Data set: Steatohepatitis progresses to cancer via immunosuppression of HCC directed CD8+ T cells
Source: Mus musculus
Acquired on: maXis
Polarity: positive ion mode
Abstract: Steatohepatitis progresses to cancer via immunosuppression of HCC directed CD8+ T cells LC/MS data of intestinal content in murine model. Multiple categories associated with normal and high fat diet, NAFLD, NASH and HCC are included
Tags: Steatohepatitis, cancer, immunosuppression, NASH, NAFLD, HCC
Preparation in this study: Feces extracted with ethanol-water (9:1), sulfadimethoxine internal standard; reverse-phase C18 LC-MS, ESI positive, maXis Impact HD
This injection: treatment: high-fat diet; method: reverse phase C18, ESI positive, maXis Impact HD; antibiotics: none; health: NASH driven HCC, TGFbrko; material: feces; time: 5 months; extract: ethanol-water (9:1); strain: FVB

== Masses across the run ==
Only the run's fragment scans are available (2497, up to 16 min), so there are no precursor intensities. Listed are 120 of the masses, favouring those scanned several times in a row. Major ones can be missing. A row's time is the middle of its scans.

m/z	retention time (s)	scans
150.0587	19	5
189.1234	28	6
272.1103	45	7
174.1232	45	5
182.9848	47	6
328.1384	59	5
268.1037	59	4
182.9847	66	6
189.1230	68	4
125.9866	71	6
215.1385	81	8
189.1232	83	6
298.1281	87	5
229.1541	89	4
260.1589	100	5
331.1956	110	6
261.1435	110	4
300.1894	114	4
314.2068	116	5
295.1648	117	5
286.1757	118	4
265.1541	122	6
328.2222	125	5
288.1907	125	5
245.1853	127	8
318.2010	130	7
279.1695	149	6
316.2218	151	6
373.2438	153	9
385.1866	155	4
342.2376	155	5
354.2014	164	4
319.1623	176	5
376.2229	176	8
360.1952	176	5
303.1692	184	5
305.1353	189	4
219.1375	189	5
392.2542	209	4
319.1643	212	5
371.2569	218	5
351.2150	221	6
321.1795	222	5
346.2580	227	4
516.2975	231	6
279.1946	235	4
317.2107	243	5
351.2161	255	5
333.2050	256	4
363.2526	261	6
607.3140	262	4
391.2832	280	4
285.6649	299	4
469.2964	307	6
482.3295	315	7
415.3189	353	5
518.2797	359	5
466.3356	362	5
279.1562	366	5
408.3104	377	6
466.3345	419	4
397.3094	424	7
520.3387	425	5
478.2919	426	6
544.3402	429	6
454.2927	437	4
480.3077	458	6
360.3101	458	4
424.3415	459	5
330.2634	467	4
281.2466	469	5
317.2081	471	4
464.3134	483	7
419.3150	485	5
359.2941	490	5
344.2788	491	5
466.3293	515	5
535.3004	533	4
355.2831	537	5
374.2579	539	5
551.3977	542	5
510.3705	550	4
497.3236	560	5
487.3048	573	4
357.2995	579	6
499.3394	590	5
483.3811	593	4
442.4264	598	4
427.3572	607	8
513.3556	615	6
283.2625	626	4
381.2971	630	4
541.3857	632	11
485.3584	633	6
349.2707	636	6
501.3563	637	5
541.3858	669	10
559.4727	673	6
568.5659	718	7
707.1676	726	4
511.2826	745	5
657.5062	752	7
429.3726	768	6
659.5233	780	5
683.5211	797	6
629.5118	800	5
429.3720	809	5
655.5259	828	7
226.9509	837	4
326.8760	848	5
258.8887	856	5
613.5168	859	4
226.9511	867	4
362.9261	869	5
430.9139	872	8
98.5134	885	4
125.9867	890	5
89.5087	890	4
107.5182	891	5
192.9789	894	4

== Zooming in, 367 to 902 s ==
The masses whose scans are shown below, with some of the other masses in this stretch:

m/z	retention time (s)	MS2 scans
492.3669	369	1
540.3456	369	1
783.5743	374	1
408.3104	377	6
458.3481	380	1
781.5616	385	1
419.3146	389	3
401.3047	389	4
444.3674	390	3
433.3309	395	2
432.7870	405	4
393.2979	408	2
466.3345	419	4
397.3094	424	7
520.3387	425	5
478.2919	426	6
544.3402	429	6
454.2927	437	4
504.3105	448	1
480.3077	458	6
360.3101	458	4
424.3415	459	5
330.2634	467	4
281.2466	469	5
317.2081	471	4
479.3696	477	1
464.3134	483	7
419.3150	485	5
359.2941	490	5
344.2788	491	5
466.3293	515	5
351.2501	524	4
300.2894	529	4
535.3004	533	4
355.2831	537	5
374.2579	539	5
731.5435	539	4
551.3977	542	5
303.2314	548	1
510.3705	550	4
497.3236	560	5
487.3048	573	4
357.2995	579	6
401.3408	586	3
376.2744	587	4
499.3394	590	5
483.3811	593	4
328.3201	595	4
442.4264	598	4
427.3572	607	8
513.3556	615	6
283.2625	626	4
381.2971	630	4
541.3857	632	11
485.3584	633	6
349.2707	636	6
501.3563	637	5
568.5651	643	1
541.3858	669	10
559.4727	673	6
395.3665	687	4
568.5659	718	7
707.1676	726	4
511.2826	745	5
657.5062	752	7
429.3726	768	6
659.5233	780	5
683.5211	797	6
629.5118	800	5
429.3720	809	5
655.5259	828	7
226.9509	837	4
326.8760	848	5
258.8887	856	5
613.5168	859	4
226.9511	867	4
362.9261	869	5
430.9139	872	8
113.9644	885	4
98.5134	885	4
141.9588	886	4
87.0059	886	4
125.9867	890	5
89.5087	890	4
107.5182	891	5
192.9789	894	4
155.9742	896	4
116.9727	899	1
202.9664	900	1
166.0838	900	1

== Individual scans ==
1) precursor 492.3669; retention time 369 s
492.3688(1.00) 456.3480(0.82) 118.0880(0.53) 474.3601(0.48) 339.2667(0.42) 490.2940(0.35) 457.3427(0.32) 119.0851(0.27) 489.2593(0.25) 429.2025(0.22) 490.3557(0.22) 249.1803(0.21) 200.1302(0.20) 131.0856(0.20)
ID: Ion formula C29H50NO5+; adduct and structure open. Some main peaks are unassigned, so the spectrum may be mixed.

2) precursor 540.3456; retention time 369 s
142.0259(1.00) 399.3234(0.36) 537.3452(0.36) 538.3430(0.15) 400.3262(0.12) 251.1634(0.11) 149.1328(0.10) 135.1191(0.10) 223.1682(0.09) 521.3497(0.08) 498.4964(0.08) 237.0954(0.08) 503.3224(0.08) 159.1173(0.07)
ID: Fragments with one fitting formula: 159.1173 C12H15+, 149.1328 C11H17+.

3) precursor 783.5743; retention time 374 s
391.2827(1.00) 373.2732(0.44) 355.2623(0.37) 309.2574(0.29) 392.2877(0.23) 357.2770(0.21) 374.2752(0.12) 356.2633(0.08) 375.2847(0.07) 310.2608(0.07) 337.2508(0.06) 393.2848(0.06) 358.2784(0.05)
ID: Ion formula probably C48H79O8+. This scan alone may not settle the call. Confidence 0.79.
Peak formulas, by exact mass:
  393.2848 = C20H41O7+
  391.2827 = C24H39O4+
  373.2732 = C24H37O3+
  357.2770 = C24H37O2+
  355.2623 = C24H35O2+
  337.2508 = C24H33O+
  309.2574 = C23H33+

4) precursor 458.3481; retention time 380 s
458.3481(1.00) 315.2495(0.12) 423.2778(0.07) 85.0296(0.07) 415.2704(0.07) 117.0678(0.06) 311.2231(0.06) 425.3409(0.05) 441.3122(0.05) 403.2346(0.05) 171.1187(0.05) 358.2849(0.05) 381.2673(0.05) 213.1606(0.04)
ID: Ion formula probably C25H48NO6+. This scan alone may not settle the call.

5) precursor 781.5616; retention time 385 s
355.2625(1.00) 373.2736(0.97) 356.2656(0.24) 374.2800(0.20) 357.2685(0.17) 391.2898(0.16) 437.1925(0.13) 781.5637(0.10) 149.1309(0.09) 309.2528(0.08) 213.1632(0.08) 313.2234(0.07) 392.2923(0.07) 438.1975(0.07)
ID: Ion formula C48H77O8+; adduct and structure open. Confidence 0.97.
Peak formulas, by exact mass:
  781.5637 = C48H77O8+ precursor
  374.2800 = C24H38O3+•
  373.2736 = C24H37O3+
  355.2625 = C24H35O2+
  213.1632 = C16H21+

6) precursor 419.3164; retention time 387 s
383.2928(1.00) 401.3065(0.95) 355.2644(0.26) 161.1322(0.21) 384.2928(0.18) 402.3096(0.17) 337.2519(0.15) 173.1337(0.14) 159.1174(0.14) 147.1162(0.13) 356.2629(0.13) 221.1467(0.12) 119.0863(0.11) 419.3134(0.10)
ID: Ion formula C26H43O4+; adduct and structure open. Confidence 1.00. Class: Steroids and steroid derivatives.
Peak formulas, by exact mass:
  419.3134 = C26H43O4+ precursor
  401.3065 = C26H41O3+
  383.2928 = C26H39O2+
  355.2644 = C24H35O2+
  337.2519 = C24H33O+
  173.1337 = C13H17+
  161.1322 = C12H17+
  159.1174 = C12H15+
  147.1162 = C11H15+
  119.0863 = C9H11+

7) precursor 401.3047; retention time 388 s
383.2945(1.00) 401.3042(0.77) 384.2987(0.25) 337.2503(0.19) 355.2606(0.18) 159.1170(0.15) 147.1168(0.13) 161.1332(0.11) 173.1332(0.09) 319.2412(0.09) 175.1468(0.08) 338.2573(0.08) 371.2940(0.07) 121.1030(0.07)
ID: Ion formula C26H41O3+; adduct and structure open. Confidence 1.00.
Peak formulas, by exact mass:
  401.3042 = C26H41O3+ precursor
  383.2945 = C26H39O2+
  371.2940 = C25H39O2+
  319.2412 = C24H31+
  173.1332 = C13H17+
  161.1332 = C12H17+
  159.1170 = C12H15+
  147.1168 = C11H15+

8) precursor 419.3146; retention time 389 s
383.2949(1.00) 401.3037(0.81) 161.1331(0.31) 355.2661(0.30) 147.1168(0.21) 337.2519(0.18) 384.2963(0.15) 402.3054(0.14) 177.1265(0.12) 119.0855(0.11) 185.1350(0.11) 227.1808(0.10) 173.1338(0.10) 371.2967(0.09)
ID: Likely formula C26H42O4 ([M+H]+, ion C26H43O4+). Confidence 0.89.
Peak formulas, by exact mass:
  401.3037 = C26H41O3+
  383.2949 = C26H39O2+
  371.2967 = C25H39O2+
  337.2519 = C24H33O+
  227.1808 = C17H23+
  177.1265 = C12H17O+
  173.1338 = C13H17+
  161.1331 = C12H17+
  147.1168 = C11H15+
  119.0855 = C9H11+

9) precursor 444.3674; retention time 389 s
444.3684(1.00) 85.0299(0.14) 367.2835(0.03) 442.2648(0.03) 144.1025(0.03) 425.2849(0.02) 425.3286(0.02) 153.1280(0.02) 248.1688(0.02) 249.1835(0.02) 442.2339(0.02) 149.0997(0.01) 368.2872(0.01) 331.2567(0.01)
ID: CAR 18:0;O, C25H49NO5, [M+H]+; acylcarnitine by its class-specific fragments.
Peak formulas, by exact mass:
  444.3684 = C25H50NO5+ precursor
  367.2835 = C22H39O4+
  153.1280 = C10H17O+
  144.1025 = C7H14NO2+

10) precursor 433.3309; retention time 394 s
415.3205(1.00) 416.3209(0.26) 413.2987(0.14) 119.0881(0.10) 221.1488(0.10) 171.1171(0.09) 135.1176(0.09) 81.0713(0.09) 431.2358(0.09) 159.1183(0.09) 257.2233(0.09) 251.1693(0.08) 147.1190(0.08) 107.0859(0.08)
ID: Ion formula C27H45O4+; adduct and structure open. Confidence 0.99.
Peak formulas, by exact mass:
  415.3205 = C27H43O3+
  171.1171 = C13H15+
  135.1176 = C10H15+
  107.0859 = C8H11+

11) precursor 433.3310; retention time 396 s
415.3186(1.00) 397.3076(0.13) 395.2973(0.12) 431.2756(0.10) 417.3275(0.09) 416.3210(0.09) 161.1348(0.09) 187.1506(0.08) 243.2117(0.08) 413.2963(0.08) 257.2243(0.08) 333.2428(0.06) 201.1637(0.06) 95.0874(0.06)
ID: Ion formula C27H45O4+; adduct and structure open. Confidence 0.98.
Peak formulas, by exact mass:
  415.3186 = C27H43O3+
  333.2428 = C21H33O3+
  243.2117 = C18H27+
  201.1637 = C15H21+

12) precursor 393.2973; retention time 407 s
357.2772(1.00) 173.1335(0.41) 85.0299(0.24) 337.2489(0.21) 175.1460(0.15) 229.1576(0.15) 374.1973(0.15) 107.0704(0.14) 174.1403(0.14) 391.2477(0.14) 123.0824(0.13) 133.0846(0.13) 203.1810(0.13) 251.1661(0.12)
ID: Ion formula probably C24H41O4+. This scan alone may not settle the call.

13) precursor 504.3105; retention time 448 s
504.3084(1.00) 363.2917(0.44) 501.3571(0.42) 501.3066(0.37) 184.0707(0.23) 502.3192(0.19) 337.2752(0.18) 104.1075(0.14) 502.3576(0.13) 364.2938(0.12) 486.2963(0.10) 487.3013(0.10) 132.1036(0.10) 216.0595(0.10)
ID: Ion formula C25H47NO7P+; adduct and structure open. This scan alone may not settle the call.

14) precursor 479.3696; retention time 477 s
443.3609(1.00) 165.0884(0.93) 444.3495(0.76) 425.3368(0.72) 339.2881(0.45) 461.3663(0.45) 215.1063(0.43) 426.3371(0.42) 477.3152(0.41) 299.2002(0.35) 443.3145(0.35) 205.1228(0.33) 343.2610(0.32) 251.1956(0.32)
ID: Ion formula probably C29H51O5+. This scan alone may not settle the call. Some main peaks are unassigned, so the spectrum may be mixed.

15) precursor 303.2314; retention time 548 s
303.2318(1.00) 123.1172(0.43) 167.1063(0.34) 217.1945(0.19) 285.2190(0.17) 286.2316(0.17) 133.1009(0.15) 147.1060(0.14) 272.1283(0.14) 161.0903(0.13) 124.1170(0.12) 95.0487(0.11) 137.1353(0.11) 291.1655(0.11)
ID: Tentatively C=CC1(C)C=C2CCC3C(C)(C(=O)O)CCCC3(C)C2CC1 (C20H30O2, [M+H]+).

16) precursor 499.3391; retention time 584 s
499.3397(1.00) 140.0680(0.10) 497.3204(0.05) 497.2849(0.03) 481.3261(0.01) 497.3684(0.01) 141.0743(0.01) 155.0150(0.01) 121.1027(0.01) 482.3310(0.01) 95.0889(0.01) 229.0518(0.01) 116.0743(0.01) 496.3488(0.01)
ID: Ion formula probably C24H52O8P+. This scan alone may not settle the call.

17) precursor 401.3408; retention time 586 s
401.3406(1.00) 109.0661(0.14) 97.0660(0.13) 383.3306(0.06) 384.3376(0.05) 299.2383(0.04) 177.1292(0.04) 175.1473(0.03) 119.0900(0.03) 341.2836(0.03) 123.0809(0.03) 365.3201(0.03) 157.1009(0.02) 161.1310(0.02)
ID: Likely formula C27H44O2 ([M+H]+, ion C27H45O2+).

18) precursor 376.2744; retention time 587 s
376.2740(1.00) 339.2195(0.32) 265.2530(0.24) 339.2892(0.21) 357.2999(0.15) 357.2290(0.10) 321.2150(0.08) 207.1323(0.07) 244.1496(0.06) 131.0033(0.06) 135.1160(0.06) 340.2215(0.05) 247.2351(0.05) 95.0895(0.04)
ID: Unknown.

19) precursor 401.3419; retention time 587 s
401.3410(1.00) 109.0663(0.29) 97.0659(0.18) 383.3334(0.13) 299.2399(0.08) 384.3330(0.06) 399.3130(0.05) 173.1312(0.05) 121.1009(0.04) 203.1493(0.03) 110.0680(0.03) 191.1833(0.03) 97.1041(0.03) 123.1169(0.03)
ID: Ion formula probably C27H45O2+.

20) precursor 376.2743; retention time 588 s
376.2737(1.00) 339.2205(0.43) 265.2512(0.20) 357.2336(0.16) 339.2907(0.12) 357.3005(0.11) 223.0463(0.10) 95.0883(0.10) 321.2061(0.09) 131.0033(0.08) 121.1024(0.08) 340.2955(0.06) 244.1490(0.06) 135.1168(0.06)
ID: Fragments with one fitting formula: 135.1168 C10H15+.

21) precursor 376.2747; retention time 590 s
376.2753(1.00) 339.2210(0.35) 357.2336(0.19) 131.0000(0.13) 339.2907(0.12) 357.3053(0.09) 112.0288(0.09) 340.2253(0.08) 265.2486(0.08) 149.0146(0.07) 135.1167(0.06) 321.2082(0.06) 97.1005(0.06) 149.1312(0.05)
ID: Fragments with one fitting formula: 135.1167 C10H15+, 97.1005 C7H13+.

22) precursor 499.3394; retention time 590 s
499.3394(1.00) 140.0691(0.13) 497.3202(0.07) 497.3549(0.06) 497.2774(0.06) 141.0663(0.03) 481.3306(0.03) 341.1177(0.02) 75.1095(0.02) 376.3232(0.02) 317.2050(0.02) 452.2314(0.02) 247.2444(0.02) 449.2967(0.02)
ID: Ion formula probably C24H52O8P+. This scan alone may not settle the call.

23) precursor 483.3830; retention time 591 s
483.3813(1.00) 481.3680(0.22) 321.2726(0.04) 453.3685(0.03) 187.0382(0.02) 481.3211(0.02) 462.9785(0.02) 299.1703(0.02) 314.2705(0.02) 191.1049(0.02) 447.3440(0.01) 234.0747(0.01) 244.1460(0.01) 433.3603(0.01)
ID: Ion formula probably C30H52NaO3+. This scan alone may not settle the call.

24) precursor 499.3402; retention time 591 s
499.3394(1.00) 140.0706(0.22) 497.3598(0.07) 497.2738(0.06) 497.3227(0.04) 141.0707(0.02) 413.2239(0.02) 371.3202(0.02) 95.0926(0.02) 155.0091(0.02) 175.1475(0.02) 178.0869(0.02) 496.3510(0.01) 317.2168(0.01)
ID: Ion formula probably C24H52O8P+. This scan alone may not settle the call.

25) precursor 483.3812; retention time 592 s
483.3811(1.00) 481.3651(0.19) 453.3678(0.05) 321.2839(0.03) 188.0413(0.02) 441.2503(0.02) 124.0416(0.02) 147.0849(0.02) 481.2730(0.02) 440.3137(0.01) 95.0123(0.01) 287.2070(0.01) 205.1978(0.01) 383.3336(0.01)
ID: Ion formula probably C30H52NaO3+. This scan alone may not settle the call.

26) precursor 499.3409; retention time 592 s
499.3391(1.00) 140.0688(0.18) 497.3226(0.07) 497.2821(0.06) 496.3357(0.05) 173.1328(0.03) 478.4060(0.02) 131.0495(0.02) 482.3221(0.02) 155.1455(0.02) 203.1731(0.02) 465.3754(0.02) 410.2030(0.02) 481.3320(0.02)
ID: Ion formula probably C24H52O8P+. This scan alone may not settle the call.

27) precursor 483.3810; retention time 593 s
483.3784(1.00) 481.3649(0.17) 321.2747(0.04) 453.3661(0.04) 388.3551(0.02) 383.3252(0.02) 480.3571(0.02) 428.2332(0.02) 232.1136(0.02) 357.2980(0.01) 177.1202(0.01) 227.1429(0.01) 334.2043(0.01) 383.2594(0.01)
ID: Ion formula probably C30H52NaO3+. This scan alone may not settle the call.

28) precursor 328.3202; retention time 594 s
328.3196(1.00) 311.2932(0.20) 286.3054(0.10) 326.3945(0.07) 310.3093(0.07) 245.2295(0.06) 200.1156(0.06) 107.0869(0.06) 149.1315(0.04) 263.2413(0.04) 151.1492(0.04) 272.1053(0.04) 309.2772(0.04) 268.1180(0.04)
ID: Ion formula C20H42NO2+; adduct and structure open.

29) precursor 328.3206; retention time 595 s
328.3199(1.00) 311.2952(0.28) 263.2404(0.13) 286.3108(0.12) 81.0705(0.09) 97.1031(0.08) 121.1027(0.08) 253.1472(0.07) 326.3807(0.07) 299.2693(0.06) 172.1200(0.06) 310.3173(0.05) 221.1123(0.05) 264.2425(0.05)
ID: Ion formula C20H42NO2+; adduct and structure open.

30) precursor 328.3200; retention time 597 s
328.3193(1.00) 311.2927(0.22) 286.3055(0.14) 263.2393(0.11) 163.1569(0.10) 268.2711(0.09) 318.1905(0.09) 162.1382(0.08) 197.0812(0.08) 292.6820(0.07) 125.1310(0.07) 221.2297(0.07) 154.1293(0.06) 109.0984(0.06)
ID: Ion formula probably C20H42NO2+.

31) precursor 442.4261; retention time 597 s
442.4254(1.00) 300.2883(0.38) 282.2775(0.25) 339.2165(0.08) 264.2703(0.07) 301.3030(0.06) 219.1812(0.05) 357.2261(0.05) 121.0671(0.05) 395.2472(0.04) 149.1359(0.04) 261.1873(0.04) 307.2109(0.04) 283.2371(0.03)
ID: Ion formula probably C27H56NO3+. This scan alone may not settle the call.

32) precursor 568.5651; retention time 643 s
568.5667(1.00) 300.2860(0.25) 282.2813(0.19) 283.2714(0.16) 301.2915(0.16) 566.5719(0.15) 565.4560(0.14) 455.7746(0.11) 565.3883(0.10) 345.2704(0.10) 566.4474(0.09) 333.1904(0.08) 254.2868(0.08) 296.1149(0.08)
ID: Ion formula probably C36H74NO3+.

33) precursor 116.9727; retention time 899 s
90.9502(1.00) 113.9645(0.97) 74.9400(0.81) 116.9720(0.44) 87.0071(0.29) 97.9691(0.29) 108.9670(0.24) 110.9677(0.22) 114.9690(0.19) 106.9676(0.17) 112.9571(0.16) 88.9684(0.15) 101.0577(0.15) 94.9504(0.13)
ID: Likely inorganic or metal-containing ion. Confidence 0.65.

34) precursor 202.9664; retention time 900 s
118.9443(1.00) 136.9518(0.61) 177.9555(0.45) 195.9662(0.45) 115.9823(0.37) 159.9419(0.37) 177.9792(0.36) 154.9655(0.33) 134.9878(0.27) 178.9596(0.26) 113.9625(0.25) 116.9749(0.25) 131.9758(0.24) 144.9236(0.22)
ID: Likely inorganic or metal-containing ion. Confidence 0.65.

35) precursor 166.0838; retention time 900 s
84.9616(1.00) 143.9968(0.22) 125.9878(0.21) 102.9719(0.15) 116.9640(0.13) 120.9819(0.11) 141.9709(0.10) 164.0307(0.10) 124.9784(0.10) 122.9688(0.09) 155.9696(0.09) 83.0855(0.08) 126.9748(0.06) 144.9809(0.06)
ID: Fragments with one fitting formula: 83.0855 C6H11+.

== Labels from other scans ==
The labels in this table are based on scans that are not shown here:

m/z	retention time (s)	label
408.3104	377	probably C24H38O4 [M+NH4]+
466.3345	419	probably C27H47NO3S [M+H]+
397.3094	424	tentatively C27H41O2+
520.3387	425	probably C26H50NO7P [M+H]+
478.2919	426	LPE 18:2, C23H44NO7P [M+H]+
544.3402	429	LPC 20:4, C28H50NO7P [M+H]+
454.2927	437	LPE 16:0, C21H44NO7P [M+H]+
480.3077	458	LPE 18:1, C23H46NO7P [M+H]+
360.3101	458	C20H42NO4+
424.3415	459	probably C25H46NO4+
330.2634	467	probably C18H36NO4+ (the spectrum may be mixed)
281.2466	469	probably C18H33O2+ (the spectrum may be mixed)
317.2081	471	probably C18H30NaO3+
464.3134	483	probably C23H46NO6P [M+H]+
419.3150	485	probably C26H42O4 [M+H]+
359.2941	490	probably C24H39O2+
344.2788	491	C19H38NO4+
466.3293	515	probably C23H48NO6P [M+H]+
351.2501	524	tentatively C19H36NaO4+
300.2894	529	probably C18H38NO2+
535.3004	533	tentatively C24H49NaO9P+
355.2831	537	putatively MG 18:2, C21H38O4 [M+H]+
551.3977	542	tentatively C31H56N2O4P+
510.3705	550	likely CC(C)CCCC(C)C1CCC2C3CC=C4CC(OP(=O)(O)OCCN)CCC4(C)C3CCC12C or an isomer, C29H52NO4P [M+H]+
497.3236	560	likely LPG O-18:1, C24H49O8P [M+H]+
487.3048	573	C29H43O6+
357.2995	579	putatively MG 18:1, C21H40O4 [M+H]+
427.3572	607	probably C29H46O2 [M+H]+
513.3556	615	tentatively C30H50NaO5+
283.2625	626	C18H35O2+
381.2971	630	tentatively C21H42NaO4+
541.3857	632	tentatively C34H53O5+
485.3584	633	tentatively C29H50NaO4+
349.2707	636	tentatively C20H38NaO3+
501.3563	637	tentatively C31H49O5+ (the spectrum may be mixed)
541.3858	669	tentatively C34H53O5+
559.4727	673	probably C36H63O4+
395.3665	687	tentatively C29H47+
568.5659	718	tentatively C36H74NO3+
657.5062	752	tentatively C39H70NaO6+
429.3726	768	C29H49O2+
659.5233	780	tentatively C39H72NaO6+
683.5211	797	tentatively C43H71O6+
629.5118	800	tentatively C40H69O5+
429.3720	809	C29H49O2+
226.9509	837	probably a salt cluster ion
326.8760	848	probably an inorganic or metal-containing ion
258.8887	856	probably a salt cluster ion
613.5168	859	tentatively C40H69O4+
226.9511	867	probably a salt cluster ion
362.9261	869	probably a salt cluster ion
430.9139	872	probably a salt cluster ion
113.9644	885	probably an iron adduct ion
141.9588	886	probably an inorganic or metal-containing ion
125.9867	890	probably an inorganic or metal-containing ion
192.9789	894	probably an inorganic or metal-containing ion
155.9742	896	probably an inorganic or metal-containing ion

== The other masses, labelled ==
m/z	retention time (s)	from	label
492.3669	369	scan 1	probably C29H50NO5+ (the spectrum may be mixed)
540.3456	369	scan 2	unknown
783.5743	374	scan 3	tentatively C48H79O8+
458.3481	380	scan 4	tentatively C25H48NO6+
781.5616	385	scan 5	C48H77O8+
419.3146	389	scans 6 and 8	probably C26H42O4 [M+H]+
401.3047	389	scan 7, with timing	probably [M+H-H2O]+ of the molecule that gives 419.3146 (C26H42O4)
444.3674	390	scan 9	CAR 18:0;O, C25H49NO5 [M+H]+
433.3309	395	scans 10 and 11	C27H45O4+
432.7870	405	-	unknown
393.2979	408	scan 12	tentatively C24H41O4+
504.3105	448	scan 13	probably C25H47NO7P+
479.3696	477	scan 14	tentatively C29H51O5+ (the spectrum may be mixed)
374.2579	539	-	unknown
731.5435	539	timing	probably [2M+Na]+ of the molecule that gives 355.2831 (putatively MG 18:2)
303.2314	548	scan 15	tentatively C=CC1(C)C=C2CCC3C(C)(C(=O)O)CCCC3(C)C2CC1, C20H30O2 [M+H]+
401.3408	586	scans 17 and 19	probably C27H44O2 [M+H]+
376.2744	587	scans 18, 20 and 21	unknown
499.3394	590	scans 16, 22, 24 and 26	tentatively C24H52O8P+
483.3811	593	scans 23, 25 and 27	tentatively C30H52NaO3+
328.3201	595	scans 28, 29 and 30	probably C20H42NO2+
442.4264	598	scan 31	tentatively C27H56NO3+
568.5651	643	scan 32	tentatively C36H74NO3+
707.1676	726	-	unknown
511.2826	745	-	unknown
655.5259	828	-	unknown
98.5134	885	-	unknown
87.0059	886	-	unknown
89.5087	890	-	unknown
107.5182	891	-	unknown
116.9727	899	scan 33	probably an inorganic or metal-containing ion
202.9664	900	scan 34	probably an inorganic or metal-containing ion
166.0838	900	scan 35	unknown

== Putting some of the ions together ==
- At 389 s, 2 masses probably come from one molecule, C26H42O4: 419.3146 [M+H]+ and 401.3047 [M+H-H2O]+.
- At 537 s, 2 masses probably come from one molecule, putatively MG 18:2 (C21H38O4): 355.2831 [M+H]+ and 731.5435 [2M+Na]+.